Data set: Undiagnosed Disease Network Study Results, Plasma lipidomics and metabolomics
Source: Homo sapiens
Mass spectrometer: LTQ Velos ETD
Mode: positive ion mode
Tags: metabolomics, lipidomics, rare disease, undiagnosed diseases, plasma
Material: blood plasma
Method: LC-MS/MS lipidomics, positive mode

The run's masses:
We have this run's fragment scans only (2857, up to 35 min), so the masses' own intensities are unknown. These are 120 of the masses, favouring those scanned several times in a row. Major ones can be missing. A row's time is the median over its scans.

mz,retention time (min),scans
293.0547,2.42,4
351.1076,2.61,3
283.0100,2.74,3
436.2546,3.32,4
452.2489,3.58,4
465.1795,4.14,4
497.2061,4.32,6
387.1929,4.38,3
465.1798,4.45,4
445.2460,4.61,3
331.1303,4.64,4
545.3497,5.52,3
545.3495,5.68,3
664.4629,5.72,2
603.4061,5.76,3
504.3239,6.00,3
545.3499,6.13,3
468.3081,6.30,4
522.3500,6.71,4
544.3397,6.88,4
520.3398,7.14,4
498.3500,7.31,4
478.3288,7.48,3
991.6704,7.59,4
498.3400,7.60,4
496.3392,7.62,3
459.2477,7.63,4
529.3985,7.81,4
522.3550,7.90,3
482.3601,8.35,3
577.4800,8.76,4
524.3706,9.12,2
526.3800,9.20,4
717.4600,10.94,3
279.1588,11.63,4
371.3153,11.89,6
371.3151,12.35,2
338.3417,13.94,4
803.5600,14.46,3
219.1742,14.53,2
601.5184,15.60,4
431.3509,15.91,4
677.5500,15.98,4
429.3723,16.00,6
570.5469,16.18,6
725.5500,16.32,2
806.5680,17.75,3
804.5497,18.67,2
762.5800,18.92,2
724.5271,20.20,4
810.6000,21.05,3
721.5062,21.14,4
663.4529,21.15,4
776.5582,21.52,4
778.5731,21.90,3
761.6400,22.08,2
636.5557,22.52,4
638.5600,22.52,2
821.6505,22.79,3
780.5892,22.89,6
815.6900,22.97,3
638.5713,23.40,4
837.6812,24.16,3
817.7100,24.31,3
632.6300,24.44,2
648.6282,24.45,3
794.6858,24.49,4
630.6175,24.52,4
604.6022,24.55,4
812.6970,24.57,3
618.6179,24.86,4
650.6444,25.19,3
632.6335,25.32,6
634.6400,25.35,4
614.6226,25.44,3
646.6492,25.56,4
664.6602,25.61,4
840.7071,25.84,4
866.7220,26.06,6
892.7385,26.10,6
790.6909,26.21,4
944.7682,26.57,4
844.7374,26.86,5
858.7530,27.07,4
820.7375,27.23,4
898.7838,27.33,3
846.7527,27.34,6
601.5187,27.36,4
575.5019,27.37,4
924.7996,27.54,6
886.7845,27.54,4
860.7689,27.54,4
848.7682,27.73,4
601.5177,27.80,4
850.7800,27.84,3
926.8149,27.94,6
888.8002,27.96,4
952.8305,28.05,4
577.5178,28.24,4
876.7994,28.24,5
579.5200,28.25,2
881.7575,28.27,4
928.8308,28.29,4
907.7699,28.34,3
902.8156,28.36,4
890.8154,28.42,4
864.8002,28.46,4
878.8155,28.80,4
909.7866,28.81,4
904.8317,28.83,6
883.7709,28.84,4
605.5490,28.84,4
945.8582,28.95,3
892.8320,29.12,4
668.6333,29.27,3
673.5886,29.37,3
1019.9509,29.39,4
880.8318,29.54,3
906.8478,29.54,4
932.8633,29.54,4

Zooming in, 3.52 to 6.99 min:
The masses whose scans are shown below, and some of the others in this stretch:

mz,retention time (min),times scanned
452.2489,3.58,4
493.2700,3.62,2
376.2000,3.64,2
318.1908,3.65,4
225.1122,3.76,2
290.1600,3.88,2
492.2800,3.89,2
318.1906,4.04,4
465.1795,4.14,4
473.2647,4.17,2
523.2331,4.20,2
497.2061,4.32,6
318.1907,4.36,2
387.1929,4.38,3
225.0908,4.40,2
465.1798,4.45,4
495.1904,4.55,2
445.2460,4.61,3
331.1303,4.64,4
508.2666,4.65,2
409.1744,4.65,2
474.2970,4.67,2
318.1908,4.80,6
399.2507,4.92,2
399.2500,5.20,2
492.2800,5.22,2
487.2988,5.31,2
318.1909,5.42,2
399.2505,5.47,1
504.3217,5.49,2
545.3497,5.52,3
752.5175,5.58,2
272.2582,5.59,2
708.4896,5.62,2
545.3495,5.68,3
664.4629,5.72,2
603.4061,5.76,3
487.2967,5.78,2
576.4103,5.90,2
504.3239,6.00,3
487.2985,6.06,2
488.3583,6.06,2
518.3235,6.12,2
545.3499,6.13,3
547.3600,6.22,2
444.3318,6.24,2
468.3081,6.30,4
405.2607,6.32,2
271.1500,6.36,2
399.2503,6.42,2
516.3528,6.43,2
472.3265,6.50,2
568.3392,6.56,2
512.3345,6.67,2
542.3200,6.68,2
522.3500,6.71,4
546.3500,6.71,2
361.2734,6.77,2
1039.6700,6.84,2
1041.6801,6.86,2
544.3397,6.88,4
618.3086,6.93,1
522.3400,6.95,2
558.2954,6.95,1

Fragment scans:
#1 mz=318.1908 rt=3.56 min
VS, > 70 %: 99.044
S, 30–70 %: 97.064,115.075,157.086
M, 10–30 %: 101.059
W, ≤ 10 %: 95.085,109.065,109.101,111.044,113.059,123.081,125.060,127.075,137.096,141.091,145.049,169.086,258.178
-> Ion formula C15H28NO6+; adduct and structure open.

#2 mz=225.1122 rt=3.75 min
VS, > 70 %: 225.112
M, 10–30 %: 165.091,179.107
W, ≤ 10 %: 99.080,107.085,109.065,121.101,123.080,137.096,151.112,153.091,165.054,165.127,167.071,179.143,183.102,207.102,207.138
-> Ion formula C12H17O4+; adduct and structure open.

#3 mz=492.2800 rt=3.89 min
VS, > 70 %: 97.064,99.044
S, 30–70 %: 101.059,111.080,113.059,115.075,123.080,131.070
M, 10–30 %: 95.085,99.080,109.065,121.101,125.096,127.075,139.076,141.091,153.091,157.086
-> Ion formula C23H42NO10+; adduct and structure open.

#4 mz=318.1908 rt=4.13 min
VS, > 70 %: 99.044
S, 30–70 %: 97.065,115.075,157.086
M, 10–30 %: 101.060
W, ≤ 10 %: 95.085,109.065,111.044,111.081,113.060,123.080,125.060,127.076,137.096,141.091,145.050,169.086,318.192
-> Ion formula C15H28NO6+; adduct and structure open.

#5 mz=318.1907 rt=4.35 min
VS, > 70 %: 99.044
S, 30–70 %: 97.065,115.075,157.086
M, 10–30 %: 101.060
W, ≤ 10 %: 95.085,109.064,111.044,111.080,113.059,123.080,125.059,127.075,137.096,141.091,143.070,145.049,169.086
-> Ion formula C15H28NO6+; adduct and structure open.

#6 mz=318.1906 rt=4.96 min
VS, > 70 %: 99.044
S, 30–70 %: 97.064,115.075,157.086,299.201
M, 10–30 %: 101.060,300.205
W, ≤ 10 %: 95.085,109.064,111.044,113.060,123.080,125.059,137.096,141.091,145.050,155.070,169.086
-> Likely formula C15H24O6 ([M+NH4]+, ion C15H28NO6+).

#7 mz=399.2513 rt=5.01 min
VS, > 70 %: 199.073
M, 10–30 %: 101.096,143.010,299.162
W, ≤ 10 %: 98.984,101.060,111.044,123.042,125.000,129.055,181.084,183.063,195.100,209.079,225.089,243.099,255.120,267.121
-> Level 3: C18H39O7P | [M+H]+ | Tri(butoxyethyl)phosphate or isomer | C(COP(=O)(OCCOCCCC)OCCOCCCC)OCCCC

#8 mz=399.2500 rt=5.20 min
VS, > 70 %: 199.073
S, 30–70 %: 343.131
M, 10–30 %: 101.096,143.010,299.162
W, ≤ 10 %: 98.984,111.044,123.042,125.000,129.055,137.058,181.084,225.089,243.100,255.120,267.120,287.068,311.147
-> Tri(butoxyethyl)phosphate, CCCCOCCOP(=O)(OCCOCCCC)OCCOCCCC; C18H39O7P, [M+H]+. No standard was run. Class: Organic phosphoric acids and derivatives.
Structure candidates for C18H39O7P [M+H]+, most likely first: 0.90 Tri(butoxyethyl)phosphate, CCCCOCCOP(=O)(OCCOCCCC)OCCOCCCC | 0.10 none of these

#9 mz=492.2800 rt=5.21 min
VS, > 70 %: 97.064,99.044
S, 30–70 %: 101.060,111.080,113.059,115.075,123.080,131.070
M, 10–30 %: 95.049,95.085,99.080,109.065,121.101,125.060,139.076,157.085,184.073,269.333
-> Ion formula C23H42NO10+; adduct and structure open.

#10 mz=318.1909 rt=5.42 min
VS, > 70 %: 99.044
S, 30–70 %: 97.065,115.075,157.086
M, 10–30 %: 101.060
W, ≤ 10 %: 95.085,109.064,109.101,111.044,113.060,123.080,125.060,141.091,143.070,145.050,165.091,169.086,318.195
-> Likely formula C15H24O6 ([M+NH4]+, ion C15H28NO6+).

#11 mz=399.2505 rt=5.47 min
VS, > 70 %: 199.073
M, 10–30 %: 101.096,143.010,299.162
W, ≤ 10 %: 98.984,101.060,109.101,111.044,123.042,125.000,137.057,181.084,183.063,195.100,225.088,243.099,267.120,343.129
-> [M+H]+ of C18H39O7P. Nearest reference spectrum Tri(butoxyethyl)phosphate, CCCCOCCOP(=O)(OCCOCCCC)OCCOCCCC; the fit is partial, so an isomer is as likely.

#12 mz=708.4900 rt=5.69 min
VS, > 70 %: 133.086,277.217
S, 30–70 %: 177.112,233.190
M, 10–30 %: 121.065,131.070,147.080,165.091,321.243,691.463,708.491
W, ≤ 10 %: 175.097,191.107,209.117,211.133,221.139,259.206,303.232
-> Likely formula C36H66O12 ([M+NH4]+, ion C36H70NO12+).
Structure candidates for C36H66O12 [M+NH4]+, most likely first: 0.44 Octoxynol-11, CC(C)(C)CC(C)(C)c1ccc(OCCOCCOCCOCCOCCOCCOCCOCCOCCOCCOCCO)cc1 | 0.20 CCCCCCCCc1ccc(OCCOCCOCCOCCOCCOCCOCCOCCOCCOCCOCCO)cc1 | 0.36 none of these

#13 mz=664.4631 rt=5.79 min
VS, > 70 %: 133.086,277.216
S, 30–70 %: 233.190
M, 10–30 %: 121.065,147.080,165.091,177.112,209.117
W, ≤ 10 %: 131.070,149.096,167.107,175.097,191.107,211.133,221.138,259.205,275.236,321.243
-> Likely formula C34H62O11 ([M+NH4]+, ion C34H66NO11+).
Structure candidates for C34H62O11 [M+NH4]+, most likely first: 0.47 Oxtoxynol-10, CC(C)(C)CC(C)(C)c1ccc(OCCOCCOCCOCCOCCOCCOCCOCCOCCOCCO)cc1 | 0.09 CCCCCCCCc1ccc(OCCOCCOCCOCCOCCOCCOCCOCCOCCOCCO)cc1 | 0.03 CCCCCC(C)(C)c1ccc(OCCOCCOCCOCCOCCOCCOCCOCCOCCOCCO)cc1 | 0.41 none of these

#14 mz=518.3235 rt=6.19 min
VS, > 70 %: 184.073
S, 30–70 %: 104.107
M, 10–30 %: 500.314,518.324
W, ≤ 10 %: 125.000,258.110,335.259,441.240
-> Lipid: LPC 18:3 (C26H48NO7P, [M+H]+).

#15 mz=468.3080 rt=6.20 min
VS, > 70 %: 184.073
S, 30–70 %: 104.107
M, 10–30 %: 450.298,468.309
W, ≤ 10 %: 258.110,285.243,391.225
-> LPC 14:0, C22H46NO7P, [M+H]+; lysophosphatidylcholine by its class-specific fragments.

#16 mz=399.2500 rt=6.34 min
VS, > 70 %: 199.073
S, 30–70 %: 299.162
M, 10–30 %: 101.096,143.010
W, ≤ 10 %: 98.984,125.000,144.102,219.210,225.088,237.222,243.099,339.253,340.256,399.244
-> Level 2: Tri(butoxyethyl)phosphate | C18H39O7P | [M+H]+ | CCCCOCCOP(=O)(OCCOCCCC)OCCOCCCC

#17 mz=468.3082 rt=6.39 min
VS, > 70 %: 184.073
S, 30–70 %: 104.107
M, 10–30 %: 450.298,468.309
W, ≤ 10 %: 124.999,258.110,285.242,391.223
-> Lipid: LPC 14:0 (C22H46NO7P, [M+H]+).

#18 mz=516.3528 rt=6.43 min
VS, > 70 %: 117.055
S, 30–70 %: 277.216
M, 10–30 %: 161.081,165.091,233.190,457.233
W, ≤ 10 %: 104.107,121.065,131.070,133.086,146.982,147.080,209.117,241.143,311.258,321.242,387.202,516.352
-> Likely formula C27H46O8 ([M+NH4]+, ion C27H50NO8+). Class: Benzene and substituted derivatives.
Structure candidates for C27H46O8 [M+NH4]+, most likely first: 0.15 COC(=O)COCCOCCOCCOCCOCCOc1ccc(C(C)(C)CC(C)(C)C)cc1 (in silico) | 0.04 CCCCCCCCc1ccc(OCCOCCOCCOCCOCCOCCC(=O)O)cc1 | 0.04 CC(C)(C)CC(C)(C)c1ccc(OCCOCCOCCOCCOCCOCCC(=O)O)cc1 (in silico) | 0.77 none of these

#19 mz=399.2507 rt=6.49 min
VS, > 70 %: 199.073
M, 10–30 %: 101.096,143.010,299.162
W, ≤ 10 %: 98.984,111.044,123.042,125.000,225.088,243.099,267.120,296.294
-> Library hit: Tri(butoxyethyl)phosphate; C18H39O7P; [M+H]+; CCCCOCCOP(=O)(OCCOCCCC)OCCOCCCC.

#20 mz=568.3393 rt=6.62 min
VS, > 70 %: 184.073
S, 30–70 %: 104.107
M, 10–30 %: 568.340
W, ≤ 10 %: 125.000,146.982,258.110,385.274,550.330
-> Fragments are those of a lysophosphatidylcholine. Mass fits LPC 22:6, C30H50NO7P, as [M+H]+.

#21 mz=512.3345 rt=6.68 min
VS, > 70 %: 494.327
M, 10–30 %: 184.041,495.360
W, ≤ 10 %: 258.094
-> Tentative composition C24H51NO8P+. This scan alone may not settle the call.

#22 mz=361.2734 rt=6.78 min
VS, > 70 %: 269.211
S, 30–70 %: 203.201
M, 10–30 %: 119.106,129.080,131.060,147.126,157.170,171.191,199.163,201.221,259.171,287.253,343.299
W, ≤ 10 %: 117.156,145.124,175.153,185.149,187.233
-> Ion formula C23H37O3+; adduct and structure open.
Structure candidates for C23H36O3 [M+H]+, most likely first: 0.27 Drostanolone propionate, CCC(=O)OC1CCC2C3CCC4CC(=O)C(C)CC4(C)C3CCC12C | 0.73 none of these

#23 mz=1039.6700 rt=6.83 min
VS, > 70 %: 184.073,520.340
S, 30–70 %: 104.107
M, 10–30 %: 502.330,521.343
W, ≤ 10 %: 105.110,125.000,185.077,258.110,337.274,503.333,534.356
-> Tentative composition C52H101N2O14P2+. Class: Glycerophospholipids.

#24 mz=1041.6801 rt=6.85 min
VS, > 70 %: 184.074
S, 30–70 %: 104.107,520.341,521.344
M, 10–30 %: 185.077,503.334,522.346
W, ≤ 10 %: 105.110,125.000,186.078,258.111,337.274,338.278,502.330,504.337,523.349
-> Tentative composition C52H101N2O14P2+. The selected precursor is its M+2 isotope peak.

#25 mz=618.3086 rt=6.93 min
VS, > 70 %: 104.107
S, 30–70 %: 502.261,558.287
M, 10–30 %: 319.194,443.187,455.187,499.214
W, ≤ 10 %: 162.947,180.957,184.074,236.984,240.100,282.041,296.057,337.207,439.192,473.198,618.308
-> Mass differences fit C2H4O2 to 558.287. Fragments with one fitting formula: 104.107 C5H14NO+. Commonly read as 104.107 (choline), though other structures fit. Formula candidates: C33H48NO8S+ 0.13. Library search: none.

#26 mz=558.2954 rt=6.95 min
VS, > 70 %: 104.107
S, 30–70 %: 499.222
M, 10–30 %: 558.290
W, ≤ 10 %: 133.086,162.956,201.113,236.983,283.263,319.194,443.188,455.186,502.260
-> Mass differences fit C3H9N to 499.222. Likely the lipid LPC 18:2 (C26H50NO7P, [M+K]+). This ion alone may not settle the call.

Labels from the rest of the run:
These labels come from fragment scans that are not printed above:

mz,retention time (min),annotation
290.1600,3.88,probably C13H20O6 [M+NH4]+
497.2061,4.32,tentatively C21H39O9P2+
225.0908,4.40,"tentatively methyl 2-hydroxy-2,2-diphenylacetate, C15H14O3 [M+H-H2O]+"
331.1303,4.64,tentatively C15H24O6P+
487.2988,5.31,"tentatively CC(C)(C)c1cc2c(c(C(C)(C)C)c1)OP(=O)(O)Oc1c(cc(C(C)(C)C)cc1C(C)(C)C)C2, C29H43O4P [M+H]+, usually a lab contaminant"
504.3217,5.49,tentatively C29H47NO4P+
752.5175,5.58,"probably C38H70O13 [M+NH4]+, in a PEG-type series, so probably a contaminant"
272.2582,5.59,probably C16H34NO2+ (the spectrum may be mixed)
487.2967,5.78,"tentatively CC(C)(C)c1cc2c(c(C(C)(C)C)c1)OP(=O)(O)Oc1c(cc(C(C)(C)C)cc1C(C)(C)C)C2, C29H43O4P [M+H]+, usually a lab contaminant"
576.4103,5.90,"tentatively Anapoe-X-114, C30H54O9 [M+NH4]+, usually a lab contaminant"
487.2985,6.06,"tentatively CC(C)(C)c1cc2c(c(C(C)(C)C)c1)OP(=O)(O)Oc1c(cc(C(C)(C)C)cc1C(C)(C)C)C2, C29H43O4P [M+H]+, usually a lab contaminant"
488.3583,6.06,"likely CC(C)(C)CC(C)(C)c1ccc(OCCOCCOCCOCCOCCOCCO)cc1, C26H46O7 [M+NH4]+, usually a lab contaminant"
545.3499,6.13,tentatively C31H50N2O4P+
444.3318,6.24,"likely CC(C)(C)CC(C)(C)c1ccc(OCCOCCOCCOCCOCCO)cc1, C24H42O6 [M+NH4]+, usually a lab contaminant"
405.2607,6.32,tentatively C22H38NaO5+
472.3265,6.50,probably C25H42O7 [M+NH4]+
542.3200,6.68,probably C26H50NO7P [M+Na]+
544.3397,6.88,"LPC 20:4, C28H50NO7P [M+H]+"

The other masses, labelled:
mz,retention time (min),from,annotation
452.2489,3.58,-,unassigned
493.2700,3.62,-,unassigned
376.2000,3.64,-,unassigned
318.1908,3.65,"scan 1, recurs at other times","C15H28NO6+ (perhaps background, or a peak's tail)"
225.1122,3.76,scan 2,C12H17O4+
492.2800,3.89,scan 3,C23H42NO10+
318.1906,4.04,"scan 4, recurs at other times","C15H28NO6+ (perhaps background, or a peak's tail)"
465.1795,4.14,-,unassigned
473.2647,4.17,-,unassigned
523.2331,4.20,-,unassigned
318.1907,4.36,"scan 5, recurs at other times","C15H28NO6+ (perhaps background, or a peak's tail)"
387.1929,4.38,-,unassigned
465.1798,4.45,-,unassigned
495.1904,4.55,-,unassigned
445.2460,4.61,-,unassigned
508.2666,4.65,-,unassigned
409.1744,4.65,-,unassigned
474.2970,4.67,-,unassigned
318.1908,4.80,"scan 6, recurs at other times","probably C15H24O6 [M+NH4]+ (perhaps background, or a peak's tail)"
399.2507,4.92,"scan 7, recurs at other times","tentatively Tri(butoxyethyl)phosphate or an isomer, C18H39O7P [M+H]+, usually a lab contaminant (perhaps background, or a peak's tail)"
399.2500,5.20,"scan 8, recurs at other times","Tri(butoxyethyl)phosphate, C18H39O7P [M+H]+, usually a lab contaminant (perhaps background, or a peak's tail)"
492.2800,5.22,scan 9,C23H42NO10+
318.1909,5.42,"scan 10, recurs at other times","probably C15H24O6 [M+NH4]+ (perhaps background, or a peak's tail)"
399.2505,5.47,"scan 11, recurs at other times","tentatively Tri(butoxyethyl)phosphate or an isomer, C18H39O7P [M+H]+, usually a lab contaminant (perhaps background, or a peak's tail)"
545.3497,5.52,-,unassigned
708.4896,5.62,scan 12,"probably C36H66O12 [M+NH4]+, in a PEG-type series, so probably a contaminant"
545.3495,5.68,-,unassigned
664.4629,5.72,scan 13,"probably C34H62O11 [M+NH4]+, in a PEG-type series, so probably a contaminant"
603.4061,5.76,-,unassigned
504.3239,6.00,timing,"probably [M+NH4]+ of the molecule that gives 487.2985 (C29H43O4P), usually a lab contaminant"
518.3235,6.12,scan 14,"LPC 18:3, C26H48NO7P [M+H]+"
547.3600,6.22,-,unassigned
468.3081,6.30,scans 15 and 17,"LPC 14:0, C22H46NO7P [M+H]+"
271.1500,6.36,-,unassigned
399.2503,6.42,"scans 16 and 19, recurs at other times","putatively Tri(butoxyethyl)phosphate, C18H39O7P [M+H]+, usually a lab contaminant (perhaps background, or a peak's tail)"
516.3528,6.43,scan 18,probably C27H46O8 [M+NH4]+
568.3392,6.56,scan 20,"LPC 22:6, C30H50NO7P [M+H]+"
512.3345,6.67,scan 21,tentatively C24H51NO8P+
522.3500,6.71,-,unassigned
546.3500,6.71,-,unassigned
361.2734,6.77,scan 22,C23H37O3+
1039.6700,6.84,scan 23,tentatively C52H101N2O14P2+
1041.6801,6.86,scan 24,perhaps an isotope peak of C52H101N2O14P2+
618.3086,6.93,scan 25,unassigned
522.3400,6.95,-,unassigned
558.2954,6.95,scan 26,"likely LPC 18:2, C26H50NO7P [M+K]+"

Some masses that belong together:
- At 6.06 min, 2 masses probably come from one molecule, tentatively CC(C)(C)c1cc2c(c(C(C)(C)C)c1)OP(=O)(O)Oc1c(cc(C(C)(C)C)cc1C(C)(C)C)C2 (C29H43O4P), usually a lab contaminant: 487.2985 [M+H]+ and 504.3239 [M+NH4]+.